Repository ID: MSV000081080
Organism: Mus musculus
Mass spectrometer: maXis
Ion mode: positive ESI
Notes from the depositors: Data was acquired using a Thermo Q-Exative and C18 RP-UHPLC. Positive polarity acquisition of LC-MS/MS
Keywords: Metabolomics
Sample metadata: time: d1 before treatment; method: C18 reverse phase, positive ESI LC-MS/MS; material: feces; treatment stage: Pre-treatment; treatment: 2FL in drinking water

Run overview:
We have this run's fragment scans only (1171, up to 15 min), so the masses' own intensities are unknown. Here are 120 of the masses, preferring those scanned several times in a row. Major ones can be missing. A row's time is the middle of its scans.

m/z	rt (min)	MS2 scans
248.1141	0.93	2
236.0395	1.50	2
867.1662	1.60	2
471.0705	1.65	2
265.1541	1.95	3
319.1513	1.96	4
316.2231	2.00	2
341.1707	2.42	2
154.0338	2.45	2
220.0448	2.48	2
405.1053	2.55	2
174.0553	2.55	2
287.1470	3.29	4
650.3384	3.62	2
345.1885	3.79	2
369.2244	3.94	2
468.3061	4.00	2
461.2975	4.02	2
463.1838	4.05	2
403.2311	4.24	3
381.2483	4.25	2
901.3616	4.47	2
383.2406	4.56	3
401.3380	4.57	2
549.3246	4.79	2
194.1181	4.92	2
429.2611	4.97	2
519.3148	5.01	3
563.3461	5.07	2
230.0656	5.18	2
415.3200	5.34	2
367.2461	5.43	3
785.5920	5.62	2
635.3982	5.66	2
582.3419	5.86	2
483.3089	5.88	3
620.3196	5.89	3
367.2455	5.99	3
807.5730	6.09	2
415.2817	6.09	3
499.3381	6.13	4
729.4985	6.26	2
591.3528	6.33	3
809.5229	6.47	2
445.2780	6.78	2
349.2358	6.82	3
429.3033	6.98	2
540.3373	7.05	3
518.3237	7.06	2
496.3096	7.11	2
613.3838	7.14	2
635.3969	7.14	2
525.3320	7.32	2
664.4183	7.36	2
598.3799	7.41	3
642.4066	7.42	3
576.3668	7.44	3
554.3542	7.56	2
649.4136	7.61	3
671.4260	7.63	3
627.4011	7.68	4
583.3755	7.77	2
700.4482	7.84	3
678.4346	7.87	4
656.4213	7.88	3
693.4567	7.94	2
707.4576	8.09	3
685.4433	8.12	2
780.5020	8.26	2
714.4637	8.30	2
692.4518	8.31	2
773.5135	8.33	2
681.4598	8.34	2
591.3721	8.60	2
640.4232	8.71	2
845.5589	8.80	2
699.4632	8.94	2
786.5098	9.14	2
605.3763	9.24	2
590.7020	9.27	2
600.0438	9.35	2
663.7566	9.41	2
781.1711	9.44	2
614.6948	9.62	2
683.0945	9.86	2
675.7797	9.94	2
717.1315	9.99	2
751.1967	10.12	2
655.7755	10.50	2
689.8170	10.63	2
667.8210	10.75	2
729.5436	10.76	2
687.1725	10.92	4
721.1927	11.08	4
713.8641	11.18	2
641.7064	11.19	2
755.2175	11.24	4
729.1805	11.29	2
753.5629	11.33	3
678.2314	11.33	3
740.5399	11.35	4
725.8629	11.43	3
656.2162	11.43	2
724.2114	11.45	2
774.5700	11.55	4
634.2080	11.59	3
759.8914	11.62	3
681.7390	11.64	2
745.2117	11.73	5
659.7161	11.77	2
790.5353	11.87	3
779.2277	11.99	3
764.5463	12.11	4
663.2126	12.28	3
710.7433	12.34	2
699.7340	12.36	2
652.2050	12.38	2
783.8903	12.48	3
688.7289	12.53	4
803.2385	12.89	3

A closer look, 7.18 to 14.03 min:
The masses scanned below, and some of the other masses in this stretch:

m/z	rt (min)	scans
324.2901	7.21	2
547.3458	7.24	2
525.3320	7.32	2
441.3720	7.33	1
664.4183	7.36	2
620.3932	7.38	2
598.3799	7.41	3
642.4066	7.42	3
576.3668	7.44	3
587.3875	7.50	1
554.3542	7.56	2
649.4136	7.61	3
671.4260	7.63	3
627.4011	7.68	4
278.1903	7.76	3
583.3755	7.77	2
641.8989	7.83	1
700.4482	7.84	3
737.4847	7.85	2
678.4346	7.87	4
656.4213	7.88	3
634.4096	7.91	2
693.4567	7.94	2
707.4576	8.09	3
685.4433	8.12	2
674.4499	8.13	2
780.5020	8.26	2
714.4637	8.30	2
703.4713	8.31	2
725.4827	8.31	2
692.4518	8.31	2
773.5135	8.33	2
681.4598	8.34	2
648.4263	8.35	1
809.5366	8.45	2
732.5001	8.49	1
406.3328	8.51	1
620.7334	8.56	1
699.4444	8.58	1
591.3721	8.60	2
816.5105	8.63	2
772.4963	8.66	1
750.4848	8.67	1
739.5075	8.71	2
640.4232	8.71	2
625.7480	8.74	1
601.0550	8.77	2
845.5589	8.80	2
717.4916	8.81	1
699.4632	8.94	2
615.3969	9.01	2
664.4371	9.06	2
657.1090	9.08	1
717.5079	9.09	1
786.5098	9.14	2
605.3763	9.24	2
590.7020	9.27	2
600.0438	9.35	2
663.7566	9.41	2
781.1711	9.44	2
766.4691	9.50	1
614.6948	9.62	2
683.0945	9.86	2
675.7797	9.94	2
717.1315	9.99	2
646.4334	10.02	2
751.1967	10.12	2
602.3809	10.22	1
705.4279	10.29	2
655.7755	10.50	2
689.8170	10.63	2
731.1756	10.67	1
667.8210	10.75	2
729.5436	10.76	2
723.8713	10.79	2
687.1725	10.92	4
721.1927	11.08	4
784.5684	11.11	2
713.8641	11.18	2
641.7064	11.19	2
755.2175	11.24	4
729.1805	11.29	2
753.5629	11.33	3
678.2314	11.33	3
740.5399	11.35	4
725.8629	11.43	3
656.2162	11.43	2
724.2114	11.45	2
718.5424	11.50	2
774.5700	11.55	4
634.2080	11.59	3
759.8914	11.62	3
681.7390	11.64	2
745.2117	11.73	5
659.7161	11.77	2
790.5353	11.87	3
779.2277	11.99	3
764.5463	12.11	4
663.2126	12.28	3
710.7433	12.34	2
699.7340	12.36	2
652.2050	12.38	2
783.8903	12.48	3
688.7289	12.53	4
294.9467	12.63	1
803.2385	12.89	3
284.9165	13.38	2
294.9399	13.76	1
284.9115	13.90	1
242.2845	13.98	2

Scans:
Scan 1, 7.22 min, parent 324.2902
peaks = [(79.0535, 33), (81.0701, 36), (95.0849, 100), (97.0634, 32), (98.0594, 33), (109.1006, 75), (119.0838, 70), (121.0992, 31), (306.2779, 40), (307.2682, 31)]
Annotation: Composition C20H38NO2+; not identified further.

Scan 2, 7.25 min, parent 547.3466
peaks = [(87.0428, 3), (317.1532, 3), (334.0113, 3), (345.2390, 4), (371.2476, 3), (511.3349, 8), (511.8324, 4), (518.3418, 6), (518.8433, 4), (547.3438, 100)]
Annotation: Low-mass fragments fit 87.0428 C4H7O2+.

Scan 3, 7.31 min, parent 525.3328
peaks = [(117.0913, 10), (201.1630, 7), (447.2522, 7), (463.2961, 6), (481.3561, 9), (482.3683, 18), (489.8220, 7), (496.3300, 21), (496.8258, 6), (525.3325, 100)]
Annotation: No annotation.

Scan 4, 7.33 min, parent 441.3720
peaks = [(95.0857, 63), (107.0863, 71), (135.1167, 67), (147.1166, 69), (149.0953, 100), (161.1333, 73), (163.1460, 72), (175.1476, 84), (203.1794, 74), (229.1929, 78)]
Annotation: Composition C30H49O2+; not identified further. Confidence 1.00. Likely class: Prenol lipids.
Assigned peaks: 203.1794 C15H23+; 175.1476 C13H19+; 161.1333 C12H17+; 149.0953 C10H13O+; 147.1166 C11H15+; 135.1167 C10H15+; 107.0863 C8H11+; 95.0857 C7H11+

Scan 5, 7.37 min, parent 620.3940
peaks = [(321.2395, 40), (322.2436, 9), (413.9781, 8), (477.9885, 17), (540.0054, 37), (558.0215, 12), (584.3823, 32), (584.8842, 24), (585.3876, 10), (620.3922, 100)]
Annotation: Tentative composition C38H54NO6+. The call may need more than this one scan.

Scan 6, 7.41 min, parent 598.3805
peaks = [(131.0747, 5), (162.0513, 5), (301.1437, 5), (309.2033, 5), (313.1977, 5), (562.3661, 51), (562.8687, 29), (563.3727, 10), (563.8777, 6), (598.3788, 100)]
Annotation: No annotation.

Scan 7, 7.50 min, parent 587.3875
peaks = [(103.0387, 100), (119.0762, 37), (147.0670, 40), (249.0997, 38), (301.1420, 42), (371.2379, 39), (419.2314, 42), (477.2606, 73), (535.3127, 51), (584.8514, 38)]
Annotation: Low-mass fragments fit 103.0387 C4H7O3+.

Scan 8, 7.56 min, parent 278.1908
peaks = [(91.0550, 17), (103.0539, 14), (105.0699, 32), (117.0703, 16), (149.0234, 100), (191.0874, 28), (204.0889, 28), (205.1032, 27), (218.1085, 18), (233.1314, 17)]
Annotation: Composition C20H24N+; not identified further. Much of the strong signal is not assigned to this ion.

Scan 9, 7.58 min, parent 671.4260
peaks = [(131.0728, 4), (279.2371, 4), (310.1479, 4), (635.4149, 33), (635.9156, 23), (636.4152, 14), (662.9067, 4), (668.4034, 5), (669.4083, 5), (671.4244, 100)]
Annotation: Unassigned.

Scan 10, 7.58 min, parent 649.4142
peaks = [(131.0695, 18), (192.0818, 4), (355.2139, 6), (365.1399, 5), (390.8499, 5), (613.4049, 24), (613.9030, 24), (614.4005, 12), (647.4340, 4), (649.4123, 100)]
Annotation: No annotation.

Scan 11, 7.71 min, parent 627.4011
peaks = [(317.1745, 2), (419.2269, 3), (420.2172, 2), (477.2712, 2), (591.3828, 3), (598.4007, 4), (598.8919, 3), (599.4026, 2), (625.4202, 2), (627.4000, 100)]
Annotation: Mass differences fit 2 H2O to 591.3828.

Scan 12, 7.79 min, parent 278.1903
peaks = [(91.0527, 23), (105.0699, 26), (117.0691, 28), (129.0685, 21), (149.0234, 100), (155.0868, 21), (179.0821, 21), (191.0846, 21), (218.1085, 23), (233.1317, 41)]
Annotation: Composition C20H24N+; not identified further. Much of the strong signal is not assigned to this ion.

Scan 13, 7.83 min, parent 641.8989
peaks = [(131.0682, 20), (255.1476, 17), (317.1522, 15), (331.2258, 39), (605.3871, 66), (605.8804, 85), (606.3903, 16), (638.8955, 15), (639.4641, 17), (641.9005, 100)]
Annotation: Mass differences fit 2 H2O to 605.8804.

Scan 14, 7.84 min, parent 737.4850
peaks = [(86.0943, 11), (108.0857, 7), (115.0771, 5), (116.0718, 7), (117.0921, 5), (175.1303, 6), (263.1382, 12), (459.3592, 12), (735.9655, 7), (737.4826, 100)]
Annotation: Low-mass fragments fit 117.0921 C6H13O2+, 116.0718 C5H10NO2+.

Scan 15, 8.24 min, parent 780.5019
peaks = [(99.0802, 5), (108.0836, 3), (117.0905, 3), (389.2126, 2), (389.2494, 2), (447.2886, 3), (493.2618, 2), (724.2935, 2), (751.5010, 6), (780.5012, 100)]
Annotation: Unknown.

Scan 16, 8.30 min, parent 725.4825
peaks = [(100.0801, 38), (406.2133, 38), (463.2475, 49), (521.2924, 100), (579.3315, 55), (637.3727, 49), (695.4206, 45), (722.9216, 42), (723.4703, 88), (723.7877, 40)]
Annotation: Not annotated.

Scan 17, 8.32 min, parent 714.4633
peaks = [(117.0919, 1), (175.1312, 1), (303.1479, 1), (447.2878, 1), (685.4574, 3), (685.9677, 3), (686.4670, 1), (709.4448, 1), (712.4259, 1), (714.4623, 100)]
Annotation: Mass differences fit CO to 686.4670. Low-mass fragments fit 117.0919 C6H13O2+.

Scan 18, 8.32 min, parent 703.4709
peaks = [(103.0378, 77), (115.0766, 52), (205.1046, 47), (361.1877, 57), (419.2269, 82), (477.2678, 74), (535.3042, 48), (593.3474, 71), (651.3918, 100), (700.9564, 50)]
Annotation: Low-mass fragments fit 115.0766 C6H11O2+, 103.0378 C4H7O3+.

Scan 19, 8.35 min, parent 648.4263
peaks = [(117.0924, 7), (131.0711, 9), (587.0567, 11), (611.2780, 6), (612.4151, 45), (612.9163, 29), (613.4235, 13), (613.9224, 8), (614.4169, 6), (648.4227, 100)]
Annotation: Low-mass fragments fit 117.0924 C6H13O2+.

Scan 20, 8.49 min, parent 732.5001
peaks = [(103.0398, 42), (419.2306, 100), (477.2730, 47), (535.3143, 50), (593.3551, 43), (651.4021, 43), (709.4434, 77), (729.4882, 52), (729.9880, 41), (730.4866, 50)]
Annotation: No confident match or formula.

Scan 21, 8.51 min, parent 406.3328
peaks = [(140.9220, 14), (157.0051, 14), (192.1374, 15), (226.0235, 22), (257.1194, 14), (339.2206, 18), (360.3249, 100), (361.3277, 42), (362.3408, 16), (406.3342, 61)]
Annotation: Tentative composition C25H44NO3+. Much of the strong signal is not assigned to this ion.

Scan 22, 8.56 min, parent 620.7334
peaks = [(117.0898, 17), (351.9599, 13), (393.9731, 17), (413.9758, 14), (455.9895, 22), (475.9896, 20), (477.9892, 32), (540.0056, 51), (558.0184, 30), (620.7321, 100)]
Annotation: Reads as inorganic or metal-containing ion. Confidence 0.80.

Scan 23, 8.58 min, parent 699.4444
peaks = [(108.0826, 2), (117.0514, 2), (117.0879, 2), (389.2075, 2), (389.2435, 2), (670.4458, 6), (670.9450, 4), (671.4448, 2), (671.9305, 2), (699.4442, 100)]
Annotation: No confident match or formula.

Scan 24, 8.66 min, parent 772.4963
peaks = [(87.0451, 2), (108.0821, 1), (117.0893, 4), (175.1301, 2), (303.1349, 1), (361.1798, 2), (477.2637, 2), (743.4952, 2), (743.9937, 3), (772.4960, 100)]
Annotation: Low-mass fragments fit 108.0821 C7H10N+, 87.0451 C4H7O2+.

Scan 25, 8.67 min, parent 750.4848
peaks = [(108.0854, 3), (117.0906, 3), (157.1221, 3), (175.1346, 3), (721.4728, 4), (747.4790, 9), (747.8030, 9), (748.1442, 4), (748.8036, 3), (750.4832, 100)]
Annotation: Unassigned.

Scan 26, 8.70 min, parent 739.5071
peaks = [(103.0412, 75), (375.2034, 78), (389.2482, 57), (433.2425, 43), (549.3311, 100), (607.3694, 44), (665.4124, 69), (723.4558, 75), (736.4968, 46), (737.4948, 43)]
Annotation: Unknown.

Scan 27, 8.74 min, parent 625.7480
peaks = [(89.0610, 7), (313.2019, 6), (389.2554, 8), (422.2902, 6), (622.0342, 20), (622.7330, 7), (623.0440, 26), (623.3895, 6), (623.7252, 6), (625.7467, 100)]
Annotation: Low-mass fragments fit 89.0610 C4H9O2+.

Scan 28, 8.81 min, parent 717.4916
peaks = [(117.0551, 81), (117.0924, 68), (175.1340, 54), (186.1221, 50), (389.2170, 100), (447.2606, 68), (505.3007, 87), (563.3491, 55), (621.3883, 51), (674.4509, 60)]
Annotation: Low-mass fragments fit 117.0924 C6H13O2+, 117.0551 C5H9O3+.

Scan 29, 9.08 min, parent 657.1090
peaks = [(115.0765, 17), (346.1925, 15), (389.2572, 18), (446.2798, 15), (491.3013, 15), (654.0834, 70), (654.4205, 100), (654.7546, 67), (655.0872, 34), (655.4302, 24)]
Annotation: Low-mass fragments fit 115.0765 C6H11O2+.

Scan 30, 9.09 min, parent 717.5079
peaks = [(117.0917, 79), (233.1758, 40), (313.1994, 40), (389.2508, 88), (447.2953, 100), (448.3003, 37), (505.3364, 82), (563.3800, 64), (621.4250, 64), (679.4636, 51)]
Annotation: Unknown.

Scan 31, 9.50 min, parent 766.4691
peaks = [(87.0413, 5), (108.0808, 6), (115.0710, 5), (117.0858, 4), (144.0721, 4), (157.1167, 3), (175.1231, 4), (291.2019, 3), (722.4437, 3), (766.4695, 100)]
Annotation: Low-mass fragments fit 108.0808 C7H10N+.

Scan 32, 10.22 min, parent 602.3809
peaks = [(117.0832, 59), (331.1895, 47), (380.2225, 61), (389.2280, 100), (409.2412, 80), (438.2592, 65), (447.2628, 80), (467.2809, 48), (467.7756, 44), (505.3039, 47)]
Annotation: Candidate ion formulas, none certain: C29H58NNaO8P+, score 0.16.

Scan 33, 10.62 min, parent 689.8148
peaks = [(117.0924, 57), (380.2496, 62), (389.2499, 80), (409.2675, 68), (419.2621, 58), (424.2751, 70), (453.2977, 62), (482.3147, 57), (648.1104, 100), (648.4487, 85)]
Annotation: Low-mass fragments fit 117.0924 C6H13O2+.

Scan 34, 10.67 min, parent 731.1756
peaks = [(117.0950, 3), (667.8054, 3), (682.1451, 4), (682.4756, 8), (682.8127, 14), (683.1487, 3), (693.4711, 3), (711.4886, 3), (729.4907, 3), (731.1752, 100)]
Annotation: Tentative composition C32H36NaO18+. A better scan would help confirm this.

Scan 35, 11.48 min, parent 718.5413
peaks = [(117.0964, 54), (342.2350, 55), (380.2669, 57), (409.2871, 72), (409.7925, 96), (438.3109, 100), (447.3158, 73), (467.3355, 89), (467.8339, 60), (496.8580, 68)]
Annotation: Tentative composition C39H77NO8P+. A better scan would help confirm this.

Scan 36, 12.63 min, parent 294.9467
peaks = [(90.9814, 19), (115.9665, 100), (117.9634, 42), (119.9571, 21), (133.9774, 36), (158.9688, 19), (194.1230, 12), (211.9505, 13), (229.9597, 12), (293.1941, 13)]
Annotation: Unassigned.

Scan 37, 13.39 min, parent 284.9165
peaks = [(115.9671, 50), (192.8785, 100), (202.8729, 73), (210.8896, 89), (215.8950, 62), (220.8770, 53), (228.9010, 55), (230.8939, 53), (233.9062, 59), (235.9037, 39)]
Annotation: Reads as inorganic or metal-containing ion. Confidence 0.80.

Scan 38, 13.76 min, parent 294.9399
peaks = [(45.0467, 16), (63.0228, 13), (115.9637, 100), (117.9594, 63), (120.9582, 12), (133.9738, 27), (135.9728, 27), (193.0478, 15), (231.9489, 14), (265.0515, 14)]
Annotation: Low-mass fragments fit 63.0228 C5H3+.

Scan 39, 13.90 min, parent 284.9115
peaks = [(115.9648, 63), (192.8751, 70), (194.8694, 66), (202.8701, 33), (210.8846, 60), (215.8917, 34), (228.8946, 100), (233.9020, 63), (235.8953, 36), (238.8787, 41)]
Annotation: Reads as inorganic or metal-containing ion. Confidence 0.80.

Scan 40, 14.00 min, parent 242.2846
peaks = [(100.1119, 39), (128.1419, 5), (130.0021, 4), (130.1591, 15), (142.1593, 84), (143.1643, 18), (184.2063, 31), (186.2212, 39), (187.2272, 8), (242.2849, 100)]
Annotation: [M]+ of C16H36N, probably Tetrabutylammonium, CCCC[N+](CCCC)(CCCC)CCCC. Confidence 0.81. Likely class: Organonitrogen compounds.
Assigned peaks: 242.2849 C16H36N+ (precursor); 186.2212 C12H28N+ (C4H8 lost); 184.2063 C12H26N+ (C4H10 lost); 142.1593 C9H20N+; 130.1591 C8H20N+; 100.1119 C6H14N+
Possible structures for C16H36N [M]+ (probability): Tetrabutylammonium, CCCC[N+](CCCC)(CCCC)CCCC, p=0.81; none of these, p=0.19

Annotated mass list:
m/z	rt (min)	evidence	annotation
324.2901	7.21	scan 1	probably C20H38NO2+
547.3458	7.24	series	probably an ethoxylated polymer, in a series 44.026 Da apart in neutral mass
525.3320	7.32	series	probably an ethoxylated polymer, in a series 44.026 Da apart in neutral mass
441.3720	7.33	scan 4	C30H49O2+
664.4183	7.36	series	probably an ethoxylated polymer, in a series 44.026 Da apart in neutral mass
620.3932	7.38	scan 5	tentatively C38H54NO6+, in a PEG-type series, so probably a contaminant
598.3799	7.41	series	probably an ethoxylated polymer, in a series 44.026 Da apart in neutral mass
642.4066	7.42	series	probably an ethoxylated polymer, in a series 44.026 Da apart in neutral mass
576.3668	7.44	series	probably an ethoxylated polymer, in a series 44.026 Da apart in neutral mass
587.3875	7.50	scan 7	unassigned
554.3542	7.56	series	probably an ethoxylated polymer, in a series 44.026 Da apart in neutral mass
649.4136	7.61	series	probably an ethoxylated polymer, in a series 44.026 Da apart in neutral mass
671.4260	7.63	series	probably an ethoxylated polymer, in a series 44.026 Da apart in neutral mass
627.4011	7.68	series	probably an ethoxylated polymer, in a series 44.026 Da apart in neutral mass
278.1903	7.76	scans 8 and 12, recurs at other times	probably C20H24N+ (the spectrum may be mixed) (perhaps background, or a peak's tail)
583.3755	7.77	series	probably an ethoxylated polymer, in a series 44.026 Da apart in neutral mass
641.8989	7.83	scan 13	unassigned
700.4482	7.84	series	probably an ethoxylated polymer, in a series 44.026 Da apart in neutral mass
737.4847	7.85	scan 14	unassigned
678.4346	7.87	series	probably an ethoxylated polymer, in a series 44.026 Da apart in neutral mass
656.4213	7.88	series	probably an ethoxylated polymer, in a series 44.026 Da apart in neutral mass
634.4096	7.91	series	probably an ethoxylated polymer, in a series 44.026 Da apart in neutral mass
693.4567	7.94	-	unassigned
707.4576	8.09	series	probably an ethoxylated polymer, in a series 44.026 Da apart in neutral mass
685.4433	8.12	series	probably an ethoxylated polymer, in a series 44.026 Da apart in neutral mass
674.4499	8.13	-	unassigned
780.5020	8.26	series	probably an ethoxylated polymer, in a series 44.026 Da apart in neutral mass
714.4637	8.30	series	probably an ethoxylated polymer, in a series 44.026 Da apart in neutral mass
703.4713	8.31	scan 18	unassigned
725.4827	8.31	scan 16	unassigned
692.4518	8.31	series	probably an ethoxylated polymer, in a series 44.026 Da apart in neutral mass
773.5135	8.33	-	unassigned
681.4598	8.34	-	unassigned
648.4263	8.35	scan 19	unassigned
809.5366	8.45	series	probably an ethoxylated polymer, in a series 44.026 Da apart in neutral mass
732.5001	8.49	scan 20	unassigned
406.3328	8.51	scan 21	tentatively C25H44NO3+ (the spectrum may be mixed)
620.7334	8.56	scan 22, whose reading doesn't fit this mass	unassigned
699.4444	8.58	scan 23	unassigned
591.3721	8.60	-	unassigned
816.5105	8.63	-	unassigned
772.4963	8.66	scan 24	unassigned
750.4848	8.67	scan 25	unassigned
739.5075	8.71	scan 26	unassigned
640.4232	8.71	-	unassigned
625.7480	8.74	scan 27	unassigned
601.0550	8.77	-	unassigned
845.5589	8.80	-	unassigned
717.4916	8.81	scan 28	unassigned
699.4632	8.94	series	probably an ethoxylated polymer, in a series 44.026 Da apart in neutral mass
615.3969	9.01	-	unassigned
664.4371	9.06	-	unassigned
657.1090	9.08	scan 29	unassigned
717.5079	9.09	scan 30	unassigned
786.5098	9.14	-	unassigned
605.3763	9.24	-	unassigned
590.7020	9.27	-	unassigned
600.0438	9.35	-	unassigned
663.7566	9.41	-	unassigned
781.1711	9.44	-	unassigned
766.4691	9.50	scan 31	unassigned
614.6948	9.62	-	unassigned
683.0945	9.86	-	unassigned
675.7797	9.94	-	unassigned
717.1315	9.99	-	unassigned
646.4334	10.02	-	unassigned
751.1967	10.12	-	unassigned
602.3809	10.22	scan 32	unassigned
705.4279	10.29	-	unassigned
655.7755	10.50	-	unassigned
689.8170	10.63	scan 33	unassigned
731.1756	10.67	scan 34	tentatively C32H36NaO18+
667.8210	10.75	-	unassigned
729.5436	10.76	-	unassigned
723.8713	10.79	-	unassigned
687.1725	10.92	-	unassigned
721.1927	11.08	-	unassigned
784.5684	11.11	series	probably an ethoxylated polymer, in a series 44.026 Da apart in neutral mass
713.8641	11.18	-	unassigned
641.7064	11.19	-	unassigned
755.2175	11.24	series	probably an ethoxylated polymer, in a series 44.026 Da apart in neutral mass
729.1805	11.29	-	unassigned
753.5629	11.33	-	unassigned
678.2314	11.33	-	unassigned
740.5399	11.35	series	probably an ethoxylated polymer, in a series 44.026 Da apart in neutral mass
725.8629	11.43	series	probably an ethoxylated polymer, in a series 44.026 Da apart in neutral mass
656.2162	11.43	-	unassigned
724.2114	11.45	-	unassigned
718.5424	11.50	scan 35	tentatively C39H77NO8P+
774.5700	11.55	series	probably an ethoxylated polymer, in a series 44.026 Da apart in neutral mass
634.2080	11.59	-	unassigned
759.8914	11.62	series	probably an ethoxylated polymer, in a series 44.026 Da apart in neutral mass
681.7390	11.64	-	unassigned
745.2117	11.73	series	probably an ethoxylated polymer, in a series 44.026 Da apart in neutral mass
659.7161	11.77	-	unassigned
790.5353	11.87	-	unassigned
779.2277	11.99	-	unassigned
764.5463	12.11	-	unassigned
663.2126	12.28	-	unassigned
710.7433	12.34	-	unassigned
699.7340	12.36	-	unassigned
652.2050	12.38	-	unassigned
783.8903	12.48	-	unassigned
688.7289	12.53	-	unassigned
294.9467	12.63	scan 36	unassigned
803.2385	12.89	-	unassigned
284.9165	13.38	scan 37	probably an inorganic or metal-containing ion
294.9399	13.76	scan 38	unassigned
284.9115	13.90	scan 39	probably an inorganic or metal-containing ion
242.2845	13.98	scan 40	likely Tetrabutylammonium, C16H36N [M]+, usually a lab contaminant